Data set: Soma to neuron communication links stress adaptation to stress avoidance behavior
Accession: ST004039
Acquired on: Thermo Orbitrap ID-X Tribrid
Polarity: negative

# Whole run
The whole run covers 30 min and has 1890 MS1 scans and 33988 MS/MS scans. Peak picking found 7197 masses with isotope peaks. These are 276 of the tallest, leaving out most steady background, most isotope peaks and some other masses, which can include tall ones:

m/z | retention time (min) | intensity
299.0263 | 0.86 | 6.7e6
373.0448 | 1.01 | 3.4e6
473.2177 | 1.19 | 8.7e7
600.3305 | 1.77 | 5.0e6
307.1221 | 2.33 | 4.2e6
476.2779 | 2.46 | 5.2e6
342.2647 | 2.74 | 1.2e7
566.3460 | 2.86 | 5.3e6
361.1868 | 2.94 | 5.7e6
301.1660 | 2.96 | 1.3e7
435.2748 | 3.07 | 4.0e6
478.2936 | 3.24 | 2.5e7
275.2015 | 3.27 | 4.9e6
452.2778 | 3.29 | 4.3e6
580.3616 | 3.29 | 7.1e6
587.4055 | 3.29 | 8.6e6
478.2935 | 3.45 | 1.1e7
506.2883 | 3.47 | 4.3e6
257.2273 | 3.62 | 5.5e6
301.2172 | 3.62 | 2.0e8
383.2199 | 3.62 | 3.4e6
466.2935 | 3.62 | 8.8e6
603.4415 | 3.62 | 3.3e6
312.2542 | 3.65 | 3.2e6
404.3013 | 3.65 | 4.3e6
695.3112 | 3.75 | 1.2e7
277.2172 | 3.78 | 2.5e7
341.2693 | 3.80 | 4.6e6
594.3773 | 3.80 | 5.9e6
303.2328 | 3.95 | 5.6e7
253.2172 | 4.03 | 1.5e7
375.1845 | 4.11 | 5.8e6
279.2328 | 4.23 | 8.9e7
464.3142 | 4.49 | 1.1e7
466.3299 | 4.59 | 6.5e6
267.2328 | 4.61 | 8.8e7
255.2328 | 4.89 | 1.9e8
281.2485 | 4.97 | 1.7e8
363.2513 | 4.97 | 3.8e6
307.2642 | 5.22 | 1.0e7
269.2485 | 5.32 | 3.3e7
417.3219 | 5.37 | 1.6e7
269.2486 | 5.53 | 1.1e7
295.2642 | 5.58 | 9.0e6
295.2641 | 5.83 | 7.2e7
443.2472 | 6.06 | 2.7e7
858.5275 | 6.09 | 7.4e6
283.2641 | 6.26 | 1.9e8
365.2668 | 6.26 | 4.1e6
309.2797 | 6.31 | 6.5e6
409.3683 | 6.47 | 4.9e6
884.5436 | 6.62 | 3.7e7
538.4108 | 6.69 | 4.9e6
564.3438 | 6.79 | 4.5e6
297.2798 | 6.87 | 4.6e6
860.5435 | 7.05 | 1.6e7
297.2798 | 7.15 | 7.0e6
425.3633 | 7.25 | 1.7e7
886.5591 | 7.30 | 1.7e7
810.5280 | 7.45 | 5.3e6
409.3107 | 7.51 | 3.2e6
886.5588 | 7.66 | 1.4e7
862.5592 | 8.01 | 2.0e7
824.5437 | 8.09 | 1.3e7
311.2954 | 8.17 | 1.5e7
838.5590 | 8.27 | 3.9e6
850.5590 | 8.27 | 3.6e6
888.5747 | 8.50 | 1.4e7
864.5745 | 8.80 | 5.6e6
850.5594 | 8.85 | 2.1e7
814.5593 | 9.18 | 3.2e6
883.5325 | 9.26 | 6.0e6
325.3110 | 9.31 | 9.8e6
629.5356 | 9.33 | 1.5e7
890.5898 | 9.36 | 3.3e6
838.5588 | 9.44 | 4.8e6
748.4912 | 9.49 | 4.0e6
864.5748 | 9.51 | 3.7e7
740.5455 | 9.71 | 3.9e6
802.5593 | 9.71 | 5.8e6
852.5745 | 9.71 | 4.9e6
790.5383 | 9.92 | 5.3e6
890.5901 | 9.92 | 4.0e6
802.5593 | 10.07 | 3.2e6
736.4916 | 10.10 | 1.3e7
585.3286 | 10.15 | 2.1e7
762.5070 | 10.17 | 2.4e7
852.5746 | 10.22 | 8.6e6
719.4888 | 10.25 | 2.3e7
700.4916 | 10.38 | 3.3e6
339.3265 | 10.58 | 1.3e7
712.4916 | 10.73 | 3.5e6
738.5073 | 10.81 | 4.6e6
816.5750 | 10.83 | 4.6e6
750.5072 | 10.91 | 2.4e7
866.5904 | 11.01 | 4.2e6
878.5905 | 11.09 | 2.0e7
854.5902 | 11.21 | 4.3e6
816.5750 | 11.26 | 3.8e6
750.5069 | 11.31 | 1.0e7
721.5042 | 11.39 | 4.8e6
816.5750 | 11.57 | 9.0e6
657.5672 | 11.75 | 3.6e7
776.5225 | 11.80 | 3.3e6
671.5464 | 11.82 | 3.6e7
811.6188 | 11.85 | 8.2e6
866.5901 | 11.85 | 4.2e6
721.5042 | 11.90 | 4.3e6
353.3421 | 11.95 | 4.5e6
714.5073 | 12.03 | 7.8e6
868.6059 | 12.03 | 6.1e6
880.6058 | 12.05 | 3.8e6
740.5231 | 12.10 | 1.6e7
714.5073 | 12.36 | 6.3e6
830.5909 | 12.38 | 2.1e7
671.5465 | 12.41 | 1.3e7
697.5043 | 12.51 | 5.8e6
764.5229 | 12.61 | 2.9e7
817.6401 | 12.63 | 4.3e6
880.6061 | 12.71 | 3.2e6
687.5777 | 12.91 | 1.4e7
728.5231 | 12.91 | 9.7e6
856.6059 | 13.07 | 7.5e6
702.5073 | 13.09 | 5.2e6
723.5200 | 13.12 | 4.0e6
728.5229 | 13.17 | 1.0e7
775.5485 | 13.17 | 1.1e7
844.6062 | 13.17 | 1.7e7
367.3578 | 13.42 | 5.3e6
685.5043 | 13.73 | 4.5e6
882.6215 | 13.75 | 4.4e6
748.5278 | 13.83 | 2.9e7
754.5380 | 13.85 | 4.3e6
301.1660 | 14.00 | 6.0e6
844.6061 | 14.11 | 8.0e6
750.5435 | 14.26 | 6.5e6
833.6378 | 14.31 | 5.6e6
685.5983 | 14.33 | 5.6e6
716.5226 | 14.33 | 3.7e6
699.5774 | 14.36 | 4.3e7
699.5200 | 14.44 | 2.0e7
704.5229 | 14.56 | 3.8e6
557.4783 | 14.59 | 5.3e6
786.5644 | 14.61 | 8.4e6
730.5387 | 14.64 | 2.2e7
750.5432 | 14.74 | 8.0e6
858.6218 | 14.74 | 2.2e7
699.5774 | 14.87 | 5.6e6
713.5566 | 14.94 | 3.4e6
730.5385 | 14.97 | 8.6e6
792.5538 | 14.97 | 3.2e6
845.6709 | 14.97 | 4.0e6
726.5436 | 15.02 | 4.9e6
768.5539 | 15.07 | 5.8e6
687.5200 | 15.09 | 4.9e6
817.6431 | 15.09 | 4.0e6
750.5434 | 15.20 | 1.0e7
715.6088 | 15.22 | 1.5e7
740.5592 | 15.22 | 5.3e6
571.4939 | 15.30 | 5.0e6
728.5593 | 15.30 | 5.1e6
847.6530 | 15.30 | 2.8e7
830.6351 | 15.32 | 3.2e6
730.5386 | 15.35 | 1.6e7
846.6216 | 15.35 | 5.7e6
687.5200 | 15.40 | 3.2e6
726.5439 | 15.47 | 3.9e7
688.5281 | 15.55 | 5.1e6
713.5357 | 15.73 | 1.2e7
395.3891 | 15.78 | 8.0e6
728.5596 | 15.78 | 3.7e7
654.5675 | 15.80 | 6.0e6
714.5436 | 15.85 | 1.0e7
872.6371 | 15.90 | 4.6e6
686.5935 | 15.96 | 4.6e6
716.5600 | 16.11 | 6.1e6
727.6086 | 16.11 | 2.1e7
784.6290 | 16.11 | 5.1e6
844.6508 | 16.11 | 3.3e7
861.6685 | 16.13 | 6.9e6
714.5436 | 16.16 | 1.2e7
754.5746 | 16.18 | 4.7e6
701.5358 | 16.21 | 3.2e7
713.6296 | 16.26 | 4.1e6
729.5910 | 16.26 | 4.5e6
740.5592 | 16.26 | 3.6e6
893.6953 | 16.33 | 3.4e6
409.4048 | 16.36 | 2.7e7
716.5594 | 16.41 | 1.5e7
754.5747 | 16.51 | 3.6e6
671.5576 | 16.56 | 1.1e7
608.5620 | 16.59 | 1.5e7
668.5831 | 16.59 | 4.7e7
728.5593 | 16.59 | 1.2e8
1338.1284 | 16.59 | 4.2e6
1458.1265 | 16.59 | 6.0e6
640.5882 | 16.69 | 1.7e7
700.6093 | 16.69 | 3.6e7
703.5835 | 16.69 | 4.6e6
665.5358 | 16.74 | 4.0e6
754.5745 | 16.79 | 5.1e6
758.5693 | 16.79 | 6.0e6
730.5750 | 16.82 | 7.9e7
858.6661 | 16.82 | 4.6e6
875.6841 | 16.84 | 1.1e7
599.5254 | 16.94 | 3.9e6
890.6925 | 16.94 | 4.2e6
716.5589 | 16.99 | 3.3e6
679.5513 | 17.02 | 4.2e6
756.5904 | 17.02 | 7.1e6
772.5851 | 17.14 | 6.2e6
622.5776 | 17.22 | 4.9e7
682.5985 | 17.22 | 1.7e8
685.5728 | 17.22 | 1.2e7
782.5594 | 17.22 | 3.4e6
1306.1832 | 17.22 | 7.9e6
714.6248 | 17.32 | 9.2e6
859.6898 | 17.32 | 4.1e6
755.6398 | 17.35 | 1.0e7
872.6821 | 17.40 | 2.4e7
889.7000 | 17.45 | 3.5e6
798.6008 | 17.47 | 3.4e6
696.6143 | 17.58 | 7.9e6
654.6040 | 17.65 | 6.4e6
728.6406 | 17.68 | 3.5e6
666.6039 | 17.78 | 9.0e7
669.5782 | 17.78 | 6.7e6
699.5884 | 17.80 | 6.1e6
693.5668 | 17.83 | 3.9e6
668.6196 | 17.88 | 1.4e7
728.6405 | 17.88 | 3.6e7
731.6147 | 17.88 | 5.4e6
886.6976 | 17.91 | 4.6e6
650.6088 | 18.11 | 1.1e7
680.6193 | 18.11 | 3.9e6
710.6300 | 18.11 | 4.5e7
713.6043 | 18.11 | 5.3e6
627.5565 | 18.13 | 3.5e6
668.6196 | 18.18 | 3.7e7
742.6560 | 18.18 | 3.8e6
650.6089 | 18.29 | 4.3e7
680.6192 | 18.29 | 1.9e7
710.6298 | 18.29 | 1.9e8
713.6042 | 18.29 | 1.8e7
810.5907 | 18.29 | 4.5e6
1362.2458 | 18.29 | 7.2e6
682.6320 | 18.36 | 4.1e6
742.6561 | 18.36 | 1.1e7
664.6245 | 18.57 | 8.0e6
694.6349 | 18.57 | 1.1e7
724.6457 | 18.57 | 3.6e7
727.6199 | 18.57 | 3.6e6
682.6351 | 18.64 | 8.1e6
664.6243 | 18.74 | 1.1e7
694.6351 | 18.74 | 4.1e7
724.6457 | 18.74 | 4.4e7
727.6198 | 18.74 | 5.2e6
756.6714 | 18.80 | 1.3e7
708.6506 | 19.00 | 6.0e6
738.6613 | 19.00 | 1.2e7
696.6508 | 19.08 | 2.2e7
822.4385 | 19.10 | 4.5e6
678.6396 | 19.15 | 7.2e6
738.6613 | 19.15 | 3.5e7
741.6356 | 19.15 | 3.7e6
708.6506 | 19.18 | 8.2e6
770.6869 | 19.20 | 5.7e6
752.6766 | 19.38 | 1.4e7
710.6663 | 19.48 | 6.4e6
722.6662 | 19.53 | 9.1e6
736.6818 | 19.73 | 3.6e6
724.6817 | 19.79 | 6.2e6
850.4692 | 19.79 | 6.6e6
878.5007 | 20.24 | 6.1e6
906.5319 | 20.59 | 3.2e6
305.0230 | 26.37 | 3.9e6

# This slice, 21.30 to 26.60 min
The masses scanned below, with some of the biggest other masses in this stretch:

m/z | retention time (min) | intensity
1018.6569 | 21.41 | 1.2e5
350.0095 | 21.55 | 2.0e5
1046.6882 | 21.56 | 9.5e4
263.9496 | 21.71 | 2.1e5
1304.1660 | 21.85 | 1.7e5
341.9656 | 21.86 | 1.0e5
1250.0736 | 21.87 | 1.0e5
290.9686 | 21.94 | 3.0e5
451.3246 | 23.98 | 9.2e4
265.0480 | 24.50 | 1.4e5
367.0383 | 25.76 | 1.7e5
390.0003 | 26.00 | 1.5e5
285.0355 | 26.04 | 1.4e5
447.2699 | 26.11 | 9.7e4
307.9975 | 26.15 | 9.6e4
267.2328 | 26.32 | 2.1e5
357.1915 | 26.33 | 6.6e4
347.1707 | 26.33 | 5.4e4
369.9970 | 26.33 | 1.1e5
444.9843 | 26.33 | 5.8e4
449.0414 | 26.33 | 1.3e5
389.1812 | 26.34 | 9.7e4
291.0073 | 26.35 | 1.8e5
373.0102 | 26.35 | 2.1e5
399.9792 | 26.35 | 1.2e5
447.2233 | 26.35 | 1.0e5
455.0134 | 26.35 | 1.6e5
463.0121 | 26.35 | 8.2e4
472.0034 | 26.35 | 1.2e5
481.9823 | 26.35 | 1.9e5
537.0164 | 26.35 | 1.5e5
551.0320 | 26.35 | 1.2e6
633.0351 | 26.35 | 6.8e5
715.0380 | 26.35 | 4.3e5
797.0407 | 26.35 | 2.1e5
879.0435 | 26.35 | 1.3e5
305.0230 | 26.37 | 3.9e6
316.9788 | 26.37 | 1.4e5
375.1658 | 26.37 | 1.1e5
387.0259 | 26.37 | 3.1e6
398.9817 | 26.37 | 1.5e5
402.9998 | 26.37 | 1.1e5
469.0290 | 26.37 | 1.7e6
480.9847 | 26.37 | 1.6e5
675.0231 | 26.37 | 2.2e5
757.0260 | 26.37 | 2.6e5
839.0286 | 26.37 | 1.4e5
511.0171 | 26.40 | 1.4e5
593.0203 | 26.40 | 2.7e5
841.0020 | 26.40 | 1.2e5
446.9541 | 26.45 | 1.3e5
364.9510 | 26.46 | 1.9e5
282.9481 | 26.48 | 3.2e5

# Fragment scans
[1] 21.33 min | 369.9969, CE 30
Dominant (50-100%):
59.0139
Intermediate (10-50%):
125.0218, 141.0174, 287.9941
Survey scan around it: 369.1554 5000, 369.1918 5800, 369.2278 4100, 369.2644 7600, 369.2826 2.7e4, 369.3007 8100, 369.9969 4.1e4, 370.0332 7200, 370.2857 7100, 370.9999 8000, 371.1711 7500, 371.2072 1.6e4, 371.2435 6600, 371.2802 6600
Ion formula probably C13H6F6NO3S-. This scan alone may not settle the call. The spectrum may be mixed.
Peak formulas, by exact mass:
- 287.9941 = C11H5F3NO3S- (C2HF3 lost)
- 59.0139 = C2H3O2-
Candidates for C13H7F6NO3S [M-H]-, with the chance of each:
- Batabulin, COc1ccc(NS(=O)(=O)c2c(F)c(F)c(F)c(F)c2F)cc1F, p=21%
- not listed, p=79%

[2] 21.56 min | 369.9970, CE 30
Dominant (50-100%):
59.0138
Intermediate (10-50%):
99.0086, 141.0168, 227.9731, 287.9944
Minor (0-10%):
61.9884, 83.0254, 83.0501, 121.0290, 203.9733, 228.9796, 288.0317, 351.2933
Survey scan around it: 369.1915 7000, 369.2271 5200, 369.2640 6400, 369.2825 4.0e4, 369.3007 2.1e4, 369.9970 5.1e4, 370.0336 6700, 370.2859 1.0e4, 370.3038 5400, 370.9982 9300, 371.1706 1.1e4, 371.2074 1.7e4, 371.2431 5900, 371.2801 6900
Probably not a sample metabolite as such: magnesium adduct ion, MgC16H9NO6Cl-. The spectrum may be mixed.

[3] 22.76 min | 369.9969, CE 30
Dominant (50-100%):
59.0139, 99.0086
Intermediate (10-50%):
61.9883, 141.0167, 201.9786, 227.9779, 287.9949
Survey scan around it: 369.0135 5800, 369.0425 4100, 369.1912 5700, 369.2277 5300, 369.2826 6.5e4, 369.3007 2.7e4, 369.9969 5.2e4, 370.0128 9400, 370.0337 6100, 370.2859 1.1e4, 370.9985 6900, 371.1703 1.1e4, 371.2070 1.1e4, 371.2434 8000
Probably not a sample metabolite as such: magnesium adduct ion, MgC16H9NO6Cl-. The spectrum may be mixed.

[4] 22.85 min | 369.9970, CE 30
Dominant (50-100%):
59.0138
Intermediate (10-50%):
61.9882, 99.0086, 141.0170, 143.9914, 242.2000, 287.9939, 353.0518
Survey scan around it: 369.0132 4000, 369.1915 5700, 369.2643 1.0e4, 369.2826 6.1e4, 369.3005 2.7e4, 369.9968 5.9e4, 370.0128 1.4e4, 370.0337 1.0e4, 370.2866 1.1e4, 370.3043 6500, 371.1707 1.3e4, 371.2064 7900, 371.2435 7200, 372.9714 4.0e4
Probably not a sample metabolite as such: magnesium adduct ion, MgC16H9NO6Cl-. The spectrum may be mixed.

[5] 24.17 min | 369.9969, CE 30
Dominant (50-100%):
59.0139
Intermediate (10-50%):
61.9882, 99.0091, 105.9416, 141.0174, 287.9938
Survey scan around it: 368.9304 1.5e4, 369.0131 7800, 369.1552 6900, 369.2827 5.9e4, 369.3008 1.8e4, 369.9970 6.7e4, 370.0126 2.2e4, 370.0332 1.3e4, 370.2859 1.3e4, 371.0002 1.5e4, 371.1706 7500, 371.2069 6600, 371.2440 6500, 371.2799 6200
Probably not a sample metabolite as such: magnesium adduct ion, MgC16H9NO6Cl-. The spectrum may be mixed.

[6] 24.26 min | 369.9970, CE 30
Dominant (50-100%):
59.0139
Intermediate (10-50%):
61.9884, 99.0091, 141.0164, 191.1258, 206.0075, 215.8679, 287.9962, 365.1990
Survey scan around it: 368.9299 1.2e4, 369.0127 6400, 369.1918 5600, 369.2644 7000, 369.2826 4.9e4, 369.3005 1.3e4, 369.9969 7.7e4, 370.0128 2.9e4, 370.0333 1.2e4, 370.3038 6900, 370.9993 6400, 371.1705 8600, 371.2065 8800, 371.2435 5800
Probably not a sample metabolite as such: magnesium adduct ion, MgC16H9NO6Cl-. The spectrum may be mixed.

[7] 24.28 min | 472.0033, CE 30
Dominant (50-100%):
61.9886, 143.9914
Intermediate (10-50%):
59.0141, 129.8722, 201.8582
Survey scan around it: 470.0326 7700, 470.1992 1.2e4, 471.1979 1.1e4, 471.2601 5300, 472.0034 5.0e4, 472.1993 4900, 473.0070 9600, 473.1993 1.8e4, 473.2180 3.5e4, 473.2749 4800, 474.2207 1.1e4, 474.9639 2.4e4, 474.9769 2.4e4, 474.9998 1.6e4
Probably not a sample metabolite as such: salt cluster ion, C10H15NO13Na5-. This scan alone may not settle the call.

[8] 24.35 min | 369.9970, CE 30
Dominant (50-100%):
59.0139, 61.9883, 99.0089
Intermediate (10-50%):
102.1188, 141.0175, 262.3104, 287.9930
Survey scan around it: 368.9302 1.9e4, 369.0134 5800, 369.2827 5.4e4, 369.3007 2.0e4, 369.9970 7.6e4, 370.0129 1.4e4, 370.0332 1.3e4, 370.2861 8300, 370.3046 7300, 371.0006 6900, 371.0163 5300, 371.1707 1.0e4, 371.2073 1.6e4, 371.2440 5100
Probably not a sample metabolite as such: magnesium adduct ion, MgC16H9NO6Cl-. The spectrum may be mixed.

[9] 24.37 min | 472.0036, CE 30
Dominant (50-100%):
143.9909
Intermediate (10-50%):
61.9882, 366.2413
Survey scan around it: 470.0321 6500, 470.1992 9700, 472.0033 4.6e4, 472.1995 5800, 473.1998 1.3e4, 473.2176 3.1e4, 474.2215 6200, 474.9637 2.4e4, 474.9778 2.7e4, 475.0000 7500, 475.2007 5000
Probably not a sample metabolite as such: salt cluster ion, C10H15NO13Na5-. This scan alone may not settle the call.

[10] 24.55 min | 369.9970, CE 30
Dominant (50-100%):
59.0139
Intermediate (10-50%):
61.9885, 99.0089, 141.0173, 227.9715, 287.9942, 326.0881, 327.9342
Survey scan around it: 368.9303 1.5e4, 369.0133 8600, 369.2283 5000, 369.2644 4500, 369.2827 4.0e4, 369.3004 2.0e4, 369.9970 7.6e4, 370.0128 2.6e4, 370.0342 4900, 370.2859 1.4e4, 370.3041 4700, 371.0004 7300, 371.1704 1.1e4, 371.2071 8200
Probably not a sample metabolite as such: magnesium adduct ion, MgC16H9NO6Cl-. The spectrum may be mixed.

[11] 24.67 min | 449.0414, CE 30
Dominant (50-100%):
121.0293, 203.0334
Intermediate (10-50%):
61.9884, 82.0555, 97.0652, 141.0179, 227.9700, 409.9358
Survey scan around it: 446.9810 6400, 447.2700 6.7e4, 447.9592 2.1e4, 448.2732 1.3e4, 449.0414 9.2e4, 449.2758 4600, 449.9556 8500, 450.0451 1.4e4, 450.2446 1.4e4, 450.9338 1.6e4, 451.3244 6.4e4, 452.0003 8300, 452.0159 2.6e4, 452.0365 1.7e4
Tentative formulas, best first: C17H15N4O7P2-, score 0.40. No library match.

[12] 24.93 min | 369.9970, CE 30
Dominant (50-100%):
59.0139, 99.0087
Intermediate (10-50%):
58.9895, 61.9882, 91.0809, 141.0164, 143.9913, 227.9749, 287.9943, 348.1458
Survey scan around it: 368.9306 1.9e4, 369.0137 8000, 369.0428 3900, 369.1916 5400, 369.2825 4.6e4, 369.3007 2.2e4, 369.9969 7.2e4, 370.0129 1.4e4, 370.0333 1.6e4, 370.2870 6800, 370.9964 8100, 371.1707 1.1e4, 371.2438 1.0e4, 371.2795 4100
Probably not a sample metabolite as such: magnesium adduct ion, MgC16H9NO6Cl-. The spectrum may be mixed.

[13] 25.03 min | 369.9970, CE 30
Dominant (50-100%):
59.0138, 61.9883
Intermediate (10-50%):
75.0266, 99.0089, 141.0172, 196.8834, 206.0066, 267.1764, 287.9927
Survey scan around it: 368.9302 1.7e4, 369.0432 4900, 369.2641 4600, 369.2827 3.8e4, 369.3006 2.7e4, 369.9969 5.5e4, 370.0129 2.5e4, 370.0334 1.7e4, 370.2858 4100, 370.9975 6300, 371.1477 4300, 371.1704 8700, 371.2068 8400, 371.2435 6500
Probably not a sample metabolite as such: magnesium adduct ion, MgC16H9NO6Cl-. The spectrum may be mixed.

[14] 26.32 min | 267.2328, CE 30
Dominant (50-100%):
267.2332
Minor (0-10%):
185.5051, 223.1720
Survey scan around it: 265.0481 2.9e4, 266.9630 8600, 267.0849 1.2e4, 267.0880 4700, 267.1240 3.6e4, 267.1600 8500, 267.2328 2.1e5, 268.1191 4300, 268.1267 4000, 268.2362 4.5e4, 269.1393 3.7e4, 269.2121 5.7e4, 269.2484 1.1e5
Ion formula probably C17H31O2-. This scan alone may not settle the call.

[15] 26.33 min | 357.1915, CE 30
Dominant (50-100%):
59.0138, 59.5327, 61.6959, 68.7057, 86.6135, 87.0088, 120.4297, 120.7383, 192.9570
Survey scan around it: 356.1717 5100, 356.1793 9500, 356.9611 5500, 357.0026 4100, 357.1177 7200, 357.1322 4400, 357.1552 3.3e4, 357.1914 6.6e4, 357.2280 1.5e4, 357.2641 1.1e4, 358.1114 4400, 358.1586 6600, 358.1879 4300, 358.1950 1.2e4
Ion formula probably C18H29O7-. Some main peaks are unassigned, so the spectrum may be mixed. The spectrum may be mixed.

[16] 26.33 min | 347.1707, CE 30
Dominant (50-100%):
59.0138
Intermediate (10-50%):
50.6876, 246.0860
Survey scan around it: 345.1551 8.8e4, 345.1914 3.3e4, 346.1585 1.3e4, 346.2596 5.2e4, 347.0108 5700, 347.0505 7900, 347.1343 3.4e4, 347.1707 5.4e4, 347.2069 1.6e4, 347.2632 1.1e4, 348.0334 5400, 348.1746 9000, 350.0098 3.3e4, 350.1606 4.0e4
Ion formula C16H27O8-; adduct and structure open. This scan alone may not settle the call. The spectrum may be mixed.
Peak formulas, by exact mass:
- 59.0138 = C2H3O2-

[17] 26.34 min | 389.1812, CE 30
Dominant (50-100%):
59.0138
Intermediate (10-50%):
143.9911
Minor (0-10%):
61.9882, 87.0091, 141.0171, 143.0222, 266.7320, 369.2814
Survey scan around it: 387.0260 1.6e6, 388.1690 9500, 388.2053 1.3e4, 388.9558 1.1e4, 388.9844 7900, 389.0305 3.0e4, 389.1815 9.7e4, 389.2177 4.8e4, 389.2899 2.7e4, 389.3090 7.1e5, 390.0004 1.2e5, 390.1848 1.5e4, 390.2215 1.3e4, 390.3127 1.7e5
Ion formula probably C18H29O9-. This scan alone may not settle the call. The spectrum may be mixed.
Peak formulas, by exact mass:
- 59.0138 = C2H3O2-

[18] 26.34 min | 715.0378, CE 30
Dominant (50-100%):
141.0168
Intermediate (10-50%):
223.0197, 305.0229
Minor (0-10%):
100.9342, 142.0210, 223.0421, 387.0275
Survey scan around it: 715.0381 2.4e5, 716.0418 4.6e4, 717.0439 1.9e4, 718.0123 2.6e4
Probably not a sample metabolite as such: salt cluster ion, C18H27O18Na8-.

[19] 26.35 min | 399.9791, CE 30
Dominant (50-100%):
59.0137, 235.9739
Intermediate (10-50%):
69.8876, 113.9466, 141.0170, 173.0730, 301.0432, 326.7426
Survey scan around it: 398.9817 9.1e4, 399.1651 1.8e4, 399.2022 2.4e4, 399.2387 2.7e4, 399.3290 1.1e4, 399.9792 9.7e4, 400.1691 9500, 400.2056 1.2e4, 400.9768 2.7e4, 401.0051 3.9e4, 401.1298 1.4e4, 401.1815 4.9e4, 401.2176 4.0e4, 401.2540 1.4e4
Probably not a sample metabolite as such: salt cluster ion, C8H14NO10PNa2K-. The spectrum may be mixed.

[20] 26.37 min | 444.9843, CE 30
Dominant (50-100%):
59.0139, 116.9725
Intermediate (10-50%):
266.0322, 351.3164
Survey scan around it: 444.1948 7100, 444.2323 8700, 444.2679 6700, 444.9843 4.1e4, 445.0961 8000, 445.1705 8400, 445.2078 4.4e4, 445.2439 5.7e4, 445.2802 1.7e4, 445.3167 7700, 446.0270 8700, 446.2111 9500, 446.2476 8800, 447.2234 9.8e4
Reads as inorganic or metal-containing ion. This scan alone may not settle the call. The spectrum may be mixed.

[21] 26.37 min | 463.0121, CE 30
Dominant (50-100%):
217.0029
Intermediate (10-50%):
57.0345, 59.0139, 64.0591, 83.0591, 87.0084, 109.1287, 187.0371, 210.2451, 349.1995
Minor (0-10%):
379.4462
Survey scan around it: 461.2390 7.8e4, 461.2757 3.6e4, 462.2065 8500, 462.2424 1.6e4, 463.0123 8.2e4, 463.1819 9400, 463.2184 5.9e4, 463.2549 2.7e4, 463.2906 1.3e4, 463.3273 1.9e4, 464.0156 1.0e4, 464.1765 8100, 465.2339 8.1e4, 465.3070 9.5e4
No confident formula. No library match. The spectrum may be mixed.

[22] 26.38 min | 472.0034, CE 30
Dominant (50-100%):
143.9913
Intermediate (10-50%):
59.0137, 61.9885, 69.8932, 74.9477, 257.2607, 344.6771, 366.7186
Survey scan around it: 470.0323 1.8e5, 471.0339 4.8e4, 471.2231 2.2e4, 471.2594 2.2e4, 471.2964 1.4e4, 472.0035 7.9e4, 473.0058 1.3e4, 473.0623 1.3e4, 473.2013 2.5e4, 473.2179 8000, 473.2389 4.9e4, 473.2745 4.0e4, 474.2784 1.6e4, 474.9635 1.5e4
Probably not a sample metabolite as such: salt cluster ion, C10H15NO13Na5-.

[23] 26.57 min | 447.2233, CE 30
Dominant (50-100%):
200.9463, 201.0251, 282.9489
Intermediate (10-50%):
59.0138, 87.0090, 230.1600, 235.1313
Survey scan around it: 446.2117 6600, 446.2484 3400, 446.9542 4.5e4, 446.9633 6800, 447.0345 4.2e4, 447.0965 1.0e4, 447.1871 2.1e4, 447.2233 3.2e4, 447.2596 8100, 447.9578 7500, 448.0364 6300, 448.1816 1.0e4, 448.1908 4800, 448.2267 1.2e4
Ion formula probably C21H35O10-. This scan alone may not settle the call. Some main peaks are unassigned, so the spectrum may be mixed. The spectrum may be mixed.

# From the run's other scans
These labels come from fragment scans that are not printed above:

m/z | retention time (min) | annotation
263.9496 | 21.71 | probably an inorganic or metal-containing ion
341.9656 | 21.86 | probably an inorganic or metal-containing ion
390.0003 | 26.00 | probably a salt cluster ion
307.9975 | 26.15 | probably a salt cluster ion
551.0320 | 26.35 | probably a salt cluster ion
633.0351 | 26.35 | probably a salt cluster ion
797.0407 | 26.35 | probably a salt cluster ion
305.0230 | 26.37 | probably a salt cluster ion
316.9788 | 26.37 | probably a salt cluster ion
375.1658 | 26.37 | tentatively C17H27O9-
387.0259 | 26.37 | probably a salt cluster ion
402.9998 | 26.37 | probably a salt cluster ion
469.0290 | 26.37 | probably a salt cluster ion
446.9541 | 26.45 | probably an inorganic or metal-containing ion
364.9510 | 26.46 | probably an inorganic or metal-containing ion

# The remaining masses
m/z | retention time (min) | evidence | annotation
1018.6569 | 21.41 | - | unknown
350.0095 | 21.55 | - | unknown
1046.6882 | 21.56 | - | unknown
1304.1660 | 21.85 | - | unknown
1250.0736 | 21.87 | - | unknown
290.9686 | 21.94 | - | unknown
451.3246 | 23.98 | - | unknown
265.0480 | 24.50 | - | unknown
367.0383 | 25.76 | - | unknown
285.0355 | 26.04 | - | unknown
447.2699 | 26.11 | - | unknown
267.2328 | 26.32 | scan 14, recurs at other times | tentatively C17H31O2- (perhaps background, or a peak's tail)
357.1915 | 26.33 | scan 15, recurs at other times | tentatively C18H29O7- (the spectrum may be mixed) (perhaps background, or a peak's tail)
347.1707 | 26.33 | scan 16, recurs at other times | probably C16H27O8- (the spectrum may be mixed) (perhaps background, or a peak's tail)
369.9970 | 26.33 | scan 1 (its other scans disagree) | tentatively C13H6F6NO3S- (the spectrum may be mixed)
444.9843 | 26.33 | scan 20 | probably an inorganic or metal-containing ion
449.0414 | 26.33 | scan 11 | unknown
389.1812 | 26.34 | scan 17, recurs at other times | tentatively C18H29O9- (the spectrum may be mixed) (perhaps background, or a peak's tail)
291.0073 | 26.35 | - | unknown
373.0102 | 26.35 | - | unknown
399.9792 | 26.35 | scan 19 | probably a salt cluster ion
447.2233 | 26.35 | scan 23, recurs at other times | tentatively C21H35O10- (the spectrum may be mixed) (perhaps background, or a peak's tail)
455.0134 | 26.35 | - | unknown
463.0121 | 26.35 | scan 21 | unknown
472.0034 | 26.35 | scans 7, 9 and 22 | probably a salt cluster ion
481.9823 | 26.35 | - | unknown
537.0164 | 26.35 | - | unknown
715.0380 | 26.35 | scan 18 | probably a salt cluster ion
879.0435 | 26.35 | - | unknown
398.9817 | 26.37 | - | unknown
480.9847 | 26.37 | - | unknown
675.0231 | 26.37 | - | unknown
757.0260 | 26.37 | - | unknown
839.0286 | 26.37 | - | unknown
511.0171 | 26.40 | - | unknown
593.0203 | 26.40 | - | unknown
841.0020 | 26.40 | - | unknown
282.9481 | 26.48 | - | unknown